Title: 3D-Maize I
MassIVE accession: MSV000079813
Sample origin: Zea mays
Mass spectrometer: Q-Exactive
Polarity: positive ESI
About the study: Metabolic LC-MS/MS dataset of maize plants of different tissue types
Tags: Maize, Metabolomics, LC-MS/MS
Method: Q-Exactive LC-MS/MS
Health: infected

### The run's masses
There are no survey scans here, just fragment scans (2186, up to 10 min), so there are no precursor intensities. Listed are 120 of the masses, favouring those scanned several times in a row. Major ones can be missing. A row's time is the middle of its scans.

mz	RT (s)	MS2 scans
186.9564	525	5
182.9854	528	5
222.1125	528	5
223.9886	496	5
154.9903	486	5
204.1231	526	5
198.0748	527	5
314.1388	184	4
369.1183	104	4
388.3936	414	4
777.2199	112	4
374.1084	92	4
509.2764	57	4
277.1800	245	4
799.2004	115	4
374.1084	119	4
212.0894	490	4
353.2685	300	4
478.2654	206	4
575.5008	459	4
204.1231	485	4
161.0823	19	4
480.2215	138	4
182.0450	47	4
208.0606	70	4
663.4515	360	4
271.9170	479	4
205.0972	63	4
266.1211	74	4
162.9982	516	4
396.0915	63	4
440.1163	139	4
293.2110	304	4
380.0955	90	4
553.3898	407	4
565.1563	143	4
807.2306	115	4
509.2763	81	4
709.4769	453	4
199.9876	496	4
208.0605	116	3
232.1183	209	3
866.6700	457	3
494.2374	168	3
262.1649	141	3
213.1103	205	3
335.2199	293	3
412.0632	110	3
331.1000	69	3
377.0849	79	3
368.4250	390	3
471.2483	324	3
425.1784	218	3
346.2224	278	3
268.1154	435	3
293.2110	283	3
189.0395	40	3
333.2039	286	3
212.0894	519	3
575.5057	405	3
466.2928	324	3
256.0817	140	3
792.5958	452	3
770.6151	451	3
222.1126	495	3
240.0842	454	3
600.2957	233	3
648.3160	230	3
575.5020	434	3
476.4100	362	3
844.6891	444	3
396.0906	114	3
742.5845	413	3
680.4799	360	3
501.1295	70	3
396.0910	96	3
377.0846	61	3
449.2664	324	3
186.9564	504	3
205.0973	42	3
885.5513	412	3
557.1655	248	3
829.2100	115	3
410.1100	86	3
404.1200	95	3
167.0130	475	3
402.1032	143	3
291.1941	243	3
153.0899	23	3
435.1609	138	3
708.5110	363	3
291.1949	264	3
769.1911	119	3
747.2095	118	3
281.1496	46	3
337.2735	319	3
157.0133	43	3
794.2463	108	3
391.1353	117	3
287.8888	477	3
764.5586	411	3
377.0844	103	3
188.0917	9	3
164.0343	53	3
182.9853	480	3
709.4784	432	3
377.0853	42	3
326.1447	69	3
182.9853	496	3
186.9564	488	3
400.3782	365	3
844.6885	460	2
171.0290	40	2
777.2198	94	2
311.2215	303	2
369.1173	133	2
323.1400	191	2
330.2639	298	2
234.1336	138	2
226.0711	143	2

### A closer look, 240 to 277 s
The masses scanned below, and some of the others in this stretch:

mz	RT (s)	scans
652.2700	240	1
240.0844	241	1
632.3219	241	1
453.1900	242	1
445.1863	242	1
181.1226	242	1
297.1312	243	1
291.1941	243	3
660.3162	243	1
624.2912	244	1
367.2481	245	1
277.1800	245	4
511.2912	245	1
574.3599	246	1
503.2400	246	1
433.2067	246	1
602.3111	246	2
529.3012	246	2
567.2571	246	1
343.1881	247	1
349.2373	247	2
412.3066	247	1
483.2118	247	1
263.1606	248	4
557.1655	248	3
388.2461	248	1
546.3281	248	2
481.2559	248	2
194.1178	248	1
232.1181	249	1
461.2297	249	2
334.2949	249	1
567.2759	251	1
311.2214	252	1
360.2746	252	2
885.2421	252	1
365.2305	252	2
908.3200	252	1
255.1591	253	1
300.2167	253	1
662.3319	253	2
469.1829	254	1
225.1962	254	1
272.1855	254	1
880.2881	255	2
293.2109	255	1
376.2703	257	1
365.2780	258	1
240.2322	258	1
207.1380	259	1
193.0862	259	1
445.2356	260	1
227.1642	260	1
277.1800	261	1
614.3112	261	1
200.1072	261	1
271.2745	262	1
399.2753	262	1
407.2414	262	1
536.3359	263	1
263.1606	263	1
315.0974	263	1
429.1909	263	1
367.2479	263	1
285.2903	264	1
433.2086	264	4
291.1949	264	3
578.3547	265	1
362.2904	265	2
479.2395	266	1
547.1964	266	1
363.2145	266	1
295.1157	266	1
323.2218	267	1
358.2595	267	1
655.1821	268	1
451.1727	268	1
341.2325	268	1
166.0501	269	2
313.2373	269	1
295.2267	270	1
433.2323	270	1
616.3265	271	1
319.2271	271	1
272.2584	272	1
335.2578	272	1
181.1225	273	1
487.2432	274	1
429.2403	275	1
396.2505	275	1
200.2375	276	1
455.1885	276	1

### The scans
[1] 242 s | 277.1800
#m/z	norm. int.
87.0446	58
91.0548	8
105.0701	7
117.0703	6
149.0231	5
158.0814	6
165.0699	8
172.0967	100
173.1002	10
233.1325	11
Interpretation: Ion formula probably C17H25O3+. The call may need more than this one scan. Much of the strong signal is not assigned to this ion.

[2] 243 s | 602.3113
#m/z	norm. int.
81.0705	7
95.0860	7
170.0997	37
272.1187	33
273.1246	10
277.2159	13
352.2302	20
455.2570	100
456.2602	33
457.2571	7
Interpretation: Ion formula probably C28H48N3O9S+. This ion alone may not settle the call.
Peak formulas, by exact mass:
- 81.0705 C6H9+
- 95.0860 C7H11+
- 170.0997 C9H16NS+
- 272.1187 C18H14N3+
- 277.2159 C18H29O2+
- 352.2302 C20H34NO2S+

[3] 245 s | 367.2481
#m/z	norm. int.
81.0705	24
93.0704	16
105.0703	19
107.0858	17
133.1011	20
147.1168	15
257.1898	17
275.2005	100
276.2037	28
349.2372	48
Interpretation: The ion is C21H35O5+.
Peak formulas, by exact mass:
- 81.0705 C6H9+
- 93.0704 C7H9+
- 105.0703 C8H9+
- 107.0858 C8H11+
- 133.1011 C10H13+
- 147.1168 C11H15+
- 257.1898 C18H25O+
- 275.2005 C18H27O2+ loss of C3H8O3
- 349.2372 C21H33O4+ loss of H2O

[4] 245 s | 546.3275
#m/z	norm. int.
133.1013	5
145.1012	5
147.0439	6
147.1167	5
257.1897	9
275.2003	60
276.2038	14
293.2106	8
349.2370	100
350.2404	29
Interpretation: Likely formula C27H44O10 ([M+NH4]+, ion C27H48NO10+).
Peak formulas, by exact mass:
- 133.1013 C10H13+
- 145.1012 C11H13+
- 147.0439 C9H7O2+
- 147.1167 C11H15+
- 257.1897 C18H25O+
- 275.2003 C18H27O2+
- 293.2106 C18H29O3+
- 349.2370 C21H33O4+

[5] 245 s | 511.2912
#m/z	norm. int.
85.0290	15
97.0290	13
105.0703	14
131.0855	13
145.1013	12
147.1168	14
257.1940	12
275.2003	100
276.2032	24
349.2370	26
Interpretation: The ion is C27H43O9+.
Candidates for C27H44O10 [M+H-H2O]+, with the chance of each:
- CCC=CCC1C(=O)C=CC1CCCCCCCC(=O)OCC(O)COC1OC(CO)C(O)C(O)C1O: 0.26
- none of these: 0.74
Peak formulas, by exact mass:
- 85.0290 C4H5O2+
- 97.0290 C5H5O2+
- 105.0703 C8H9+
- 131.0855 C10H11+
- 145.1013 C11H13+
- 147.1168 C11H15+
- 275.2003 C18H27O2+
- 349.2370 C21H33O4+

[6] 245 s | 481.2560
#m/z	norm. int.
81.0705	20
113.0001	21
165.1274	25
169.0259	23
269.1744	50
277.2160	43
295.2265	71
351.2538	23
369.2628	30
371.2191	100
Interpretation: Formula candidates: C22H42O9P+ 0.69. If right, neutral C22H41O9P, [M+H]+. Under C22H42O9P+: assigned ions: 371.2191 C16H36O7P+, 369.2628 C21H37O5+, 351.2538 C21H35O4+, 295.2265 C18H31O3+, 277.2160 C18H29O2+, 269.1744 C15H25O4+, 169.0259 C4H10O5P+, 165.1274 C11H17O+, 113.0001 CH6O4P+, 81.0705 C6H9+. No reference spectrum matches.

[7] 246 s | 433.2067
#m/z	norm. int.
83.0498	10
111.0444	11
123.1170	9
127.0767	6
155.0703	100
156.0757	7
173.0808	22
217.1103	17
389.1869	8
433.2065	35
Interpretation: [M+H]+ of C20H32O10; best candidate, uncertain: 1,4,7,14,17,20-hexaoxacyclohexacosane-8,13,21,26-tetrone, O=C1CCCCC(=O)OCCOCCOC(=O)CCCCC(=O)OCCOCCO1.
Candidates for C20H32O10 [M+H]+, with the chance of each:
- 1,4,7,14,17,20-hexaoxacyclohexacosane-8,13,21,26-tetrone, O=C1CCCCC(=O)OCCOCCOC(=O)CCCCC(=O)OCCOCCO1: 0.65
- none of these: 0.35
Peak formulas, by exact mass:
- 83.0498 C5H7O+
- 111.0444 C6H7O2+
- 123.1170 C9H15+
- 155.0703 C8H11O3+
- 173.0808 C8H13O4+
- 433.2065 C20H33O10+ precursor

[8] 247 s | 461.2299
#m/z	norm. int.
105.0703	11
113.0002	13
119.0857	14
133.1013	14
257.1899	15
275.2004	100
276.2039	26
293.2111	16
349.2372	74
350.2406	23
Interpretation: Low-mass fragments fit 133.1013 C10H13+, 119.0857 C9H11+, 105.0703 C8H9+. No formula scored well. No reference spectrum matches.

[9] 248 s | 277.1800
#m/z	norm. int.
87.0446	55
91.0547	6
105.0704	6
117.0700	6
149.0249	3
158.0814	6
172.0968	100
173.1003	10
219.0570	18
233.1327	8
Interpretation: Ion formula probably C17H25O3+. The call may need more than this one scan. Much of the strong signal is not assigned to this ion.

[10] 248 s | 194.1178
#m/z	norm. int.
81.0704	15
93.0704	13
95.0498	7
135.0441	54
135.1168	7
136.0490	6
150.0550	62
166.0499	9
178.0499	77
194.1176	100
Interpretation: The ion is C11H16NO2+.
Peak formulas, by exact mass:
- 81.0704 C6H9+
- 93.0704 C7H9+
- 95.0498 C6H7O+ loss of C5H9NO
- 135.0441 C8H7O2+ loss of C3H9N
- 135.1168 C10H15+ loss of CHNO2
- 150.0550 C8H8NO2+ loss of C3H8
- 194.1176 C11H16NO2+ precursor

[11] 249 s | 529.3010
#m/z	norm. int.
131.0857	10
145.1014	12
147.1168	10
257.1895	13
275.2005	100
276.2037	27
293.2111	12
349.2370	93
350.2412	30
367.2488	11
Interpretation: Elutes with scan 4, and together they fit one molecule, C27H44O10, as [M+NH4]+ there and [M+H]+ here. So this ion is probably C27H45O10+.
Candidates for C27H44O10 [M+H]+, with the chance of each:
- CCC=CCC1C(=O)C=CC1CCCCCCCC(=O)OCC(O)COC1OC(CO)C(O)C(O)C1O: 0.13
- none of these: 0.87
Peak formulas, by exact mass:
- 131.0857 C10H11+
- 145.1014 C11H13+
- 147.1168 C11H15+
- 257.1895 C18H25O+
- 275.2005 C18H27O2+
- 293.2111 C18H29O3+
- 349.2370 C21H33O4+
- 367.2488 C21H35O5+

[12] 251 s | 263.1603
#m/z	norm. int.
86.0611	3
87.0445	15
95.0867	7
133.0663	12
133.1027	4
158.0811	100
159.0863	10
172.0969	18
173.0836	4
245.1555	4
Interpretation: Ion formula probably C11H23N2O5+. This scan alone may not settle the call.
Peak formulas, by exact mass:
- 87.0445 C4H7O2+
- 95.0867 C7H11+
- 158.0811 C7H12NO3+
- 172.0969 C8H14NO3+ loss of C3H9NO2

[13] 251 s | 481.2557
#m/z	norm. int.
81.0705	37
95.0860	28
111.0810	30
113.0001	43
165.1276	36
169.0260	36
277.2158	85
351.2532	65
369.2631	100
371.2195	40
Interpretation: Low-mass fragments fit 165.1276 C11H17O+, 111.0810 C7H11O+, 95.0860 C7H11+, 81.0705 C6H9+. No formula scored well. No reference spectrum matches.

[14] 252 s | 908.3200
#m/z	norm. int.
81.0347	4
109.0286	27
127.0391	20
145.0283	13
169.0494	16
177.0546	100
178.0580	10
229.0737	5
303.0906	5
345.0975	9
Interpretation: Likely formula C42H50O21 ([M+NH4]+, ion C42H54NO21+).
Peak formulas, by exact mass:
- 109.0286 C6H5O2+
- 127.0391 C6H7O3+
- 145.0283 C9H5O2+
- 169.0494 C8H9O4+
- 177.0546 C10H9O3+
- 345.0975 C18H17O7+

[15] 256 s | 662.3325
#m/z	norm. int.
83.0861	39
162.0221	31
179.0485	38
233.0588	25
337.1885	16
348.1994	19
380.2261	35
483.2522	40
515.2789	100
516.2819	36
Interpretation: Ion formula probably C30H52N3O11S+. This scan alone may not settle the call.
Peak formulas, by exact mass:
- 83.0861 C6H11+
- 162.0221 C5H8NO3S+
- 179.0485 C5H11N2O3S+
- 337.1885 C18H27NO5+•
- 348.1994 C20H30NO2S+
- 380.2261 C21H34NO3S+
- 483.2522 C24H39N2O6S+
- 515.2789 C25H43N2O7S+

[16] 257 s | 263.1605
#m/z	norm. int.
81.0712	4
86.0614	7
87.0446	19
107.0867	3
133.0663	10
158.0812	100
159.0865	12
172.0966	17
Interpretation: Ion formula probably C11H23N2O5+. This scan alone may not settle the call.
Peak formulas, by exact mass:
- 87.0446 C4H7O2+
- 158.0812 C7H12NO3+
- 172.0966 C8H14NO3+ loss of C3H9NO2

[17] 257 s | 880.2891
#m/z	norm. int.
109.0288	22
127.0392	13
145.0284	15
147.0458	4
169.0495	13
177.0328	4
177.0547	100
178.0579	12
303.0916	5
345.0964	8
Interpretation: [M+NH4]+ of C40H46O21; a weak lead is COc1cc(C=CC(=O)OCC2OC(COC(C)=O)(OC3OC(COC(C)=O)C(O)C(OC(C)=O)C3OC(C)=O)C(OC(=O)C=Cc3ccc(O)c(OC)c3)C2O)ccc1O or something close to it.
Peak formulas, by exact mass:
- 109.0288 C6H5O2+
- 127.0392 C6H7O3+
- 145.0284 C9H5O2+
- 169.0495 C8H9O4+
- 177.0547 C10H9O3+
- 303.0916 C9H19O11+
- 345.0964 C18H17O7+

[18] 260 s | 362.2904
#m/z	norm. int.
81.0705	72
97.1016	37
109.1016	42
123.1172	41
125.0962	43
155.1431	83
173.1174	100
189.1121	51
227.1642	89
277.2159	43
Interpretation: Tentatively the lipid FA 19:1;O3 (C19H36O5, [M+NH4]+).
Peak formulas, by exact mass:
- 81.0705 C6H9+
- 97.1016 C7H13+
- 109.1016 C8H13+
- 123.1172 C9H15+
- 125.0962 C8H13O+
- 155.1431 C10H19O+
- 173.1174 C9H17O3+
- 189.1121 C9H17O4+
- 277.2159 C18H29O2+

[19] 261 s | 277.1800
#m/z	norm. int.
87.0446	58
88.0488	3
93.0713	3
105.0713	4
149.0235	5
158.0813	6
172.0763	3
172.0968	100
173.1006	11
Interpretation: Ion formula probably C17H25O3+. This scan alone may not settle the call. Much of the strong signal is not assigned to this ion.

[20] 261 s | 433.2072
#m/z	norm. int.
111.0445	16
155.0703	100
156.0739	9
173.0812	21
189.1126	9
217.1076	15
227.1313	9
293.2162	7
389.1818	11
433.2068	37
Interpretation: [M+H]+ of C20H32O10; best candidate, uncertain: 1,4,7,14,17,20-hexaoxacyclohexacosane-8,13,21,26-tetrone, O=C1CCCCC(=O)OCCOCCOC(=O)CCCCC(=O)OCCOCCO1.
Candidates for C20H32O10 [M+H]+, with the chance of each:
- 1,4,7,14,17,20-hexaoxacyclohexacosane-8,13,21,26-tetrone, O=C1CCCCC(=O)OCCOCCOC(=O)CCCCC(=O)OCCOCCO1: 0.63
- none of these: 0.37
Peak formulas, by exact mass:
- 111.0445 C6H7O2+
- 155.0703 C8H11O3+
- 173.0812 C8H13O4+
- 189.1126 C9H17O4+
- 217.1076 C10H17O5+
- 389.1818 C18H29O9+ loss of C2H4O
- 433.2068 C20H33O10+ precursor

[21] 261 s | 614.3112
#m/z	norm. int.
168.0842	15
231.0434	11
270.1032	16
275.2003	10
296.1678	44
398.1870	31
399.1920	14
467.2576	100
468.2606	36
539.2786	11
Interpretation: Losses from the precursor: C2H5NO2 to 539.2786. No formula scored well. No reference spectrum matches.

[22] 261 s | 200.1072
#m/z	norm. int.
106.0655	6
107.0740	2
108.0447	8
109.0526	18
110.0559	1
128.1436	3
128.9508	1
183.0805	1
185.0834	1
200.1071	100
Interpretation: Likely formula C13H13NO ([M+H]+, ion C13H14NO+).
Candidates for C13H13NO [M+H]+, with the chance of each:
- p-(p-Toluidino)phenol, Cc1ccc(Nc2ccc(O)cc2)cc1: 0.16
- 4-(2-methylanilino)phenol, Cc1ccccc1Nc1ccc(O)cc1: 0.03
- none of these: 0.81
Peak formulas, by exact mass:
- 106.0655 C7H8N+ loss of C6H6O
- 108.0447 C6H6NO+ loss of C7H8
- 109.0526 C6H7NO+•
- 200.1071 C13H14NO+ precursor

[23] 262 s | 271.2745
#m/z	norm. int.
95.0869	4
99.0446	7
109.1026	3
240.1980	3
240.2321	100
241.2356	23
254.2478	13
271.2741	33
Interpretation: [M+H]+ of C16H34N2O; a weak lead is putrescine-C12:0, CCCCCCCCCCCC(=O)NCCCCN or something close to it. This scan alone may not settle the call.
Peak formulas, by exact mass:
- 240.2321 C15H30NO+ loss of CH5N
- 254.2478 C16H32NO+ loss of NH3
- 271.2741 C16H35N2O+ precursor

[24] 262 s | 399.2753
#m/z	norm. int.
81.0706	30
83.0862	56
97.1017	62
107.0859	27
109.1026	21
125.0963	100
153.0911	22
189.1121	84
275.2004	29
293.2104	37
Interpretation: Low-mass fragments fit 125.0963 C8H13O+, 107.0859 C8H11+, 97.1017 C7H13+, 83.0862 C6H11+, 81.0706 C6H9+. No formula scored well. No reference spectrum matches.

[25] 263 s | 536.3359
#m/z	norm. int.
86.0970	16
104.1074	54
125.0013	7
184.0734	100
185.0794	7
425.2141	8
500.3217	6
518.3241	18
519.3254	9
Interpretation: Tentatively the lipid LPC 18:2;O (C26H50NO8P, [M+H]+).
Peak formulas, by exact mass:
- 86.0970 C5H12N+
- 104.1074 C5H14NO+
- 184.0734 C5H15NO4P+
- 518.3241 C26H49NO7P+ loss of H2O

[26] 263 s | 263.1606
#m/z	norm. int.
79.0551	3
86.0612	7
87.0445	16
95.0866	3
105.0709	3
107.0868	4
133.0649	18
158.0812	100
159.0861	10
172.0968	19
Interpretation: Ion formula probably C11H23N2O5+. This scan alone may not settle the call.
Peak formulas, by exact mass:
- 86.0612 C4H8NO+
- 87.0445 C4H7O2+
- 133.0649 C9H9O+
- 158.0812 C7H12NO3+
- 172.0968 C8H14NO3+ loss of C3H9NO2

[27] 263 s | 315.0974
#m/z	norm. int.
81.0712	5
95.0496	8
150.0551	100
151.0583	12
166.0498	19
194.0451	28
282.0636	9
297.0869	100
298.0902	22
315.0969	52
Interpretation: Best formula C16H14N2O5 as [M+H]+; not identified further.
Peak formulas, by exact mass:
- 95.0496 C6H7O+
- 150.0551 C8H8NO2+
- 166.0498 C8H8NO3+
- 194.0451 C9H8NO4+
- 297.0869 C16H13N2O4+ loss of H2O
- 315.0969 C16H15N2O5+ precursor

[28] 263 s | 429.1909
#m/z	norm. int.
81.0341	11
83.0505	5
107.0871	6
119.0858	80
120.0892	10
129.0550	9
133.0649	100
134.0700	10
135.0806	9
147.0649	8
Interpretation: Ion formula probably C24H29O7+.
Peak formulas, by exact mass:
- 81.0341 C5H5O+
- 119.0858 C9H11+
- 129.0550 C6H9O3+
- 133.0649 C9H9O+
- 135.0806 C9H11O+
- 147.0649 C6H11O4+

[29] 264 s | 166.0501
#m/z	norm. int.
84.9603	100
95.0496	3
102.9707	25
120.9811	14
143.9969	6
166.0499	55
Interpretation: Probably not a sample metabolite as such: calcium adduct ion, CaC2H12N3O3+.

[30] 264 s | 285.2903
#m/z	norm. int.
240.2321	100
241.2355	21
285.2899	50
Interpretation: Likely N-[3-(Dimethylamino)propyl]dodecanamide, CCCCCCCCCCCC(=O)NCCCN(C)C or a close isomer (C17H36N2O, [M+H]+).
Peak formulas, by exact mass:
- 240.2321 C15H30NO+ loss of C2H7N
- 285.2899 C17H37N2O+ precursor

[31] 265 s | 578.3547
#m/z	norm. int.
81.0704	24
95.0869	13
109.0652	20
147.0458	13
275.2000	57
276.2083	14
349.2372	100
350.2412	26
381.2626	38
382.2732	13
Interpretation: Likely formula C28H48O11 ([M+NH4]+, ion C28H52NO11+).

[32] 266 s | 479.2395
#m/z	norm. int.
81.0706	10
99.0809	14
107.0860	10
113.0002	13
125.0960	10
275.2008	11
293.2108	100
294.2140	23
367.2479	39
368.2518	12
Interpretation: Low-mass fragments fit 107.0860 C8H11+, 99.0809 C6H11O+, 81.0706 C6H9+. No formula scored well. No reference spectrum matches.

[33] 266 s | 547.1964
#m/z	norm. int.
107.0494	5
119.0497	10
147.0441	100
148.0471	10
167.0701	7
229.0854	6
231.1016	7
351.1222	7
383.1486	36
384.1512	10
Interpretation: Likely formula C31H30O9 ([M+H]+, ion C31H31O9+).
Peak formulas, by exact mass:
- 107.0494 C7H7O+
- 119.0497 C8H7O+
- 147.0441 C9H7O2+
- 167.0701 C9H11O3+
- 229.0854 C14H13O3+
- 231.1016 C14H15O3+
- 351.1222 C21H19O5+
- 383.1486 C22H23O6+

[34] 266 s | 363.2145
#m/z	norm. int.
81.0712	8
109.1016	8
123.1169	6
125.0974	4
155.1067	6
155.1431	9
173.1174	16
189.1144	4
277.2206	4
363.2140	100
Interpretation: Ion formula probably C19H32NaO5+. This ion alone may not settle the call.
Peak formulas, by exact mass:
- 109.1016 C8H13+
- 123.1169 C9H15+
- 155.1067 C9H15O2+
- 155.1431 C10H19O+
- 173.1174 C9H17O3+
- 363.2140 C19H32NaO5+ precursor

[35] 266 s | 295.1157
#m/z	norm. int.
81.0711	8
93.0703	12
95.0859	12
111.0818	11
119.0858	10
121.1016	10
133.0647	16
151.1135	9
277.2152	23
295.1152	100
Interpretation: Ion formula probably C13H20NaO6+. This ion alone may not settle the call.

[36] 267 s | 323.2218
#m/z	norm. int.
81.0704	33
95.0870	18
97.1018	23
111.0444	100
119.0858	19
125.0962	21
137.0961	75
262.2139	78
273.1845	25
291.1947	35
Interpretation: Tentatively the lipid FA 18:4;O2 methyl ester (C19H30O4, [M+H]+).
Peak formulas, by exact mass:
- 81.0704 C6H9+
- 97.1018 C7H13+
- 111.0444 C6H7O2+
- 119.0858 C9H11+
- 125.0962 C8H13O+
- 137.0961 C9H13O+
- 273.1845 C18H25O2+

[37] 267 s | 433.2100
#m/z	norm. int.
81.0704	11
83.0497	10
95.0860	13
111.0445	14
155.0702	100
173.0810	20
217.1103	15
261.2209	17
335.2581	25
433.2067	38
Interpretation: Low-mass fragments fit 111.0445 C6H7O2+, 95.0860 C7H11+, 83.0497 C5H7O+, 81.0704 C6H9+. No formula scored well. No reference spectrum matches.

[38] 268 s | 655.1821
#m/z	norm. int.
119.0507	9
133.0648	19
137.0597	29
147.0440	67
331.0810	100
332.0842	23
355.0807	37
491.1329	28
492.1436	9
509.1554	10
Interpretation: Ion formula probably C36H31O12+. This scan alone may not settle the call.
Peak formulas, by exact mass:
- 133.0648 C9H9O+
- 137.0597 C8H9O2+
- 147.0440 C9H7O2+
- 331.0810 C17H15O7+
- 355.0807 C19H15O7+
- 491.1329 C27H23O9+

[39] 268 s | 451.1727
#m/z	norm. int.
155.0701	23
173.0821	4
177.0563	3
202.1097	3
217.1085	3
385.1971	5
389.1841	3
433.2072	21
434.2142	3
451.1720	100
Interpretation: Ion formula probably C24H28NaO7+. This ion alone may not settle the call.

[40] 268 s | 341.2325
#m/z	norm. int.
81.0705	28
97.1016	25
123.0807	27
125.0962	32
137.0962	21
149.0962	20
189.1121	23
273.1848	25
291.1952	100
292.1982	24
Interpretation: The ion is C19H33O5+.
Peak formulas, by exact mass:
- 81.0705 C6H9+
- 97.1016 C7H13+
- 123.0807 C8H11O+
- 125.0962 C8H13O+
- 137.0962 C9H13O+
- 149.0962 C10H13O+
- 189.1121 C9H17O4+
- 273.1848 C18H25O2+
- 291.1952 C18H27O3+

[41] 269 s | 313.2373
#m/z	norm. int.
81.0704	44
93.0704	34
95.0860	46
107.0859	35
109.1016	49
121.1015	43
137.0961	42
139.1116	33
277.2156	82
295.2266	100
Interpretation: The ion is C18H33O4+.
Peak formulas, by exact mass:
- 81.0704 C6H9+
- 93.0704 C7H9+
- 95.0860 C7H11+
- 107.0859 C8H11+
- 109.1016 C8H13+
- 121.1015 C9H13+
- 137.0961 C9H13O+
- 139.1116 C9H15O+
- 277.2156 C18H29O2+ loss of 2 H2O
- 295.2266 C18H31O3+ loss of H2O

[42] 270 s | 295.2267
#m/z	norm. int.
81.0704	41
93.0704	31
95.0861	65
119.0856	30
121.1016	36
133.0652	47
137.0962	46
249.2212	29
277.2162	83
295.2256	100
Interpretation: Level 3: C18H30O3 | [M+H]+ | FA 18:3;O or isomer.
Peak formulas, by exact mass:
- 81.0704 C6H9+
- 93.0704 C7H9+
- 95.0861 C7H11+
- 119.0856 C9H11+
- 121.1016 C9H13+
- 137.0962 C9H13O+
- 249.2212 C17H29O+ loss of CH2O2
- 277.2162 C18H29O2+ loss of H2O
- 295.2256 C18H31O3+ precursor

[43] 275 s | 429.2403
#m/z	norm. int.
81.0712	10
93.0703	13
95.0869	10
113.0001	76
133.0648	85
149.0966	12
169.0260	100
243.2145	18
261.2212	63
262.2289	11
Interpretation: The ion is C22H38O6P+. This ion alone may not settle the call.
Peak formulas, by exact mass:
- 93.0703 C7H9+
- 113.0001 CH6O4P+
- 133.0648 C9H9O+
- 149.0966 C10H13O+
- 169.0260 C4H10O5P+
- 261.2212 C18H29O+
- 262.2289 C18H30O+•

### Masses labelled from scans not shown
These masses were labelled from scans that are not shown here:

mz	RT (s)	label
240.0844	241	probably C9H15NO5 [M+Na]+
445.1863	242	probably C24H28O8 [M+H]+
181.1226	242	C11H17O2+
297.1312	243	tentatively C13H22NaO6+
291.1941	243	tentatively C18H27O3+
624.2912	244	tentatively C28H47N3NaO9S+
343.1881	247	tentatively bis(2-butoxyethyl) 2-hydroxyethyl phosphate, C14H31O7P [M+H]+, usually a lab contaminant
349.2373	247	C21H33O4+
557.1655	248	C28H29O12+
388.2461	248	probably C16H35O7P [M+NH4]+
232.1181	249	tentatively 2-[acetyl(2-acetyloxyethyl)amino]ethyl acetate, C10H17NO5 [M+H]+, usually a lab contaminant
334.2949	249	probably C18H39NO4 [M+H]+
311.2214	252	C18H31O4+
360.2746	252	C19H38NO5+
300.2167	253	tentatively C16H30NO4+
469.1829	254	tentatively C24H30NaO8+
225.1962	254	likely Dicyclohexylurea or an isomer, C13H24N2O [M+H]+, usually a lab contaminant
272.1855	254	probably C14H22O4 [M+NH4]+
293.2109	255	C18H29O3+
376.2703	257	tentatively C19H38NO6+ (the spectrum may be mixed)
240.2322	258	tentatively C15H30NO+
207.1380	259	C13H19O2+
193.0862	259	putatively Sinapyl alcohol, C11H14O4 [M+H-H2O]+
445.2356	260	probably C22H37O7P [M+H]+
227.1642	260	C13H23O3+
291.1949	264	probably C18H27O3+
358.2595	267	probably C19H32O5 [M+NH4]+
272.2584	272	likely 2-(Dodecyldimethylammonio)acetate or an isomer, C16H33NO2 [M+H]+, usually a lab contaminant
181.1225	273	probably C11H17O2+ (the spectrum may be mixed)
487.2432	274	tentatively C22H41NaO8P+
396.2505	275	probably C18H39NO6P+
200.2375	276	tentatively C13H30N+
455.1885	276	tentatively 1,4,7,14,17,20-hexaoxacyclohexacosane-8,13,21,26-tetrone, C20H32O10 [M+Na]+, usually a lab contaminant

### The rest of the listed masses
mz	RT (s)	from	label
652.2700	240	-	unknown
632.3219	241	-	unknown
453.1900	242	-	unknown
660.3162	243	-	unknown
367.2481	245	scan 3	C21H35O5+
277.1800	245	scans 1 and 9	tentatively C17H25O3+ (the spectrum may be mixed)
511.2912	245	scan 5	C27H43O9+
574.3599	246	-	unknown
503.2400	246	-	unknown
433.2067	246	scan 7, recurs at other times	tentatively 1,4,7,14,17,20-hexaoxacyclohexacosane-8,13,21,26-tetrone, C20H32O10 [M+H]+, usually a lab contaminant (perhaps background, or a peak's tail)
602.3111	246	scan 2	tentatively C28H48N3O9S+
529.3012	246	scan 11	probably C27H44O10 [M+H]+
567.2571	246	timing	probably [M+K]+ of the molecule that gives 529.3012 (C27H44O10)
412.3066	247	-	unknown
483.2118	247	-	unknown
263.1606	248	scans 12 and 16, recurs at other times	tentatively C11H23N2O5+ (perhaps background, or a peak's tail)
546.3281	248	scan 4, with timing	probably [M+NH4]+ of the molecule that gives 529.3012 (C27H44O10)
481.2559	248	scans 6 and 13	unknown
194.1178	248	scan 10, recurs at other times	C11H16NO2+ (perhaps background, or a peak's tail)
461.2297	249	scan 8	unknown
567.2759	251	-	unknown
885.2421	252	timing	probably [M+Na]+ of the molecule that gives 880.2881 (C40H46O21)
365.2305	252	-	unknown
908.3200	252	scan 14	probably C42H50O21 [M+NH4]+
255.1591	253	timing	probably [M+H]+ of the molecule that gives 272.1855 (C14H22O4)
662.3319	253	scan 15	tentatively C30H52N3O11S+
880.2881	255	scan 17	tentatively COc1cc(C=CC(=O)OCC2OC(COC(C)=O)(OC3OC(COC(C)=O)C(O)C(OC(C)=O)C3OC(C)=O)C(OC(=O)C=Cc3ccc(O)c(OC)c3)C2O)ccc1O or an isomer, C40H46O21 [M+NH4]+
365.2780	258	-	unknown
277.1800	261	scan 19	tentatively C17H25O3+ (the spectrum may be mixed)
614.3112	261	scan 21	unknown
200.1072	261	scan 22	probably C13H13NO [M+H]+
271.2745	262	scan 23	tentatively putrescine-C12:0 or an isomer, C16H34N2O [M+H]+
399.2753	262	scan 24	unknown
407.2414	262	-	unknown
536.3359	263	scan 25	tentatively LPC 18:2;O, C26H50NO8P [M+H]+
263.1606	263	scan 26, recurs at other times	tentatively C11H23N2O5+ (perhaps background, or a peak's tail)
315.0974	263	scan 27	probably C16H14N2O5 [M+H]+
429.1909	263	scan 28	tentatively C24H29O7+
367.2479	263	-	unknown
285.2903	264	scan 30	likely N-[3-(Dimethylamino)propyl]dodecanamide or an isomer, C17H36N2O [M+H]+, usually a lab contaminant
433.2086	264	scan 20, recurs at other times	tentatively 1,4,7,14,17,20-hexaoxacyclohexacosane-8,13,21,26-tetrone, C20H32O10 [M+H]+, usually a lab contaminant (perhaps background, or a peak's tail)
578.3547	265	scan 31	probably C28H48O11 [M+NH4]+
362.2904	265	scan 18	tentatively FA 19:1;O3, C19H36O5 [M+NH4]+
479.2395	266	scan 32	unknown
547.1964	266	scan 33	probably C31H30O9 [M+H]+
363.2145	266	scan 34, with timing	probably [M+Na]+ of the molecule that gives 358.2595 (C19H32O5)
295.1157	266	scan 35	tentatively C13H20NaO6+
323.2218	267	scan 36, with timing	tentatively FA 18:4;O2 methyl ester, C19H30O4 [M+H]+, though it may just be [M+H-H2O]+ of the molecule that gives 358.2595 (C19H32O5)
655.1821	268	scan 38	tentatively C36H31O12+
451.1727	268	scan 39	tentatively C24H28NaO7+
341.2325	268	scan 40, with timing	probably [M+H]+ of the molecule that gives 358.2595 (C19H32O5)
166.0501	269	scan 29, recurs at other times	probably a calcium adduct ion (perhaps background, or a peak's tail)
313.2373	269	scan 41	C18H33O4+
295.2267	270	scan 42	tentatively FA 18:3;O or an isomer, C18H30O3 [M+H]+
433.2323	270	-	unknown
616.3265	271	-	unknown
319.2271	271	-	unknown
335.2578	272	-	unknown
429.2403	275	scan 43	probably C22H38O6P+

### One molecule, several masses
- At 246 s, 3 masses probably come from one molecule, C27H44O10: 529.3012 [M+H]+, 546.3281 [M+NH4]+ and 567.2571 [M+K]+.
- At 254 s, 2 masses probably come from one molecule, C14H22O4: 272.1855 [M+NH4]+ and 255.1591 [M+H]+.
- At 255 s, 2 masses probably come from one molecule, tentatively COc1cc(C=CC(=O)OCC2OC(COC(C)=O)(OC3OC(COC(C)=O)C(O)C(OC(C)=O)C3OC(C)=O)C(OC(=O)C=Cc3ccc(O)c(OC)c3)C2O)ccc1O or an isomer (C40H46O21): 880.2881 [M+NH4]+ and 885.2421 [M+Na]+.
- At 267 s, 3 masses probably come from one molecule, C19H32O5: 358.2595 [M+NH4]+, 341.2325 [M+H]+ and 363.2145 [M+Na]+.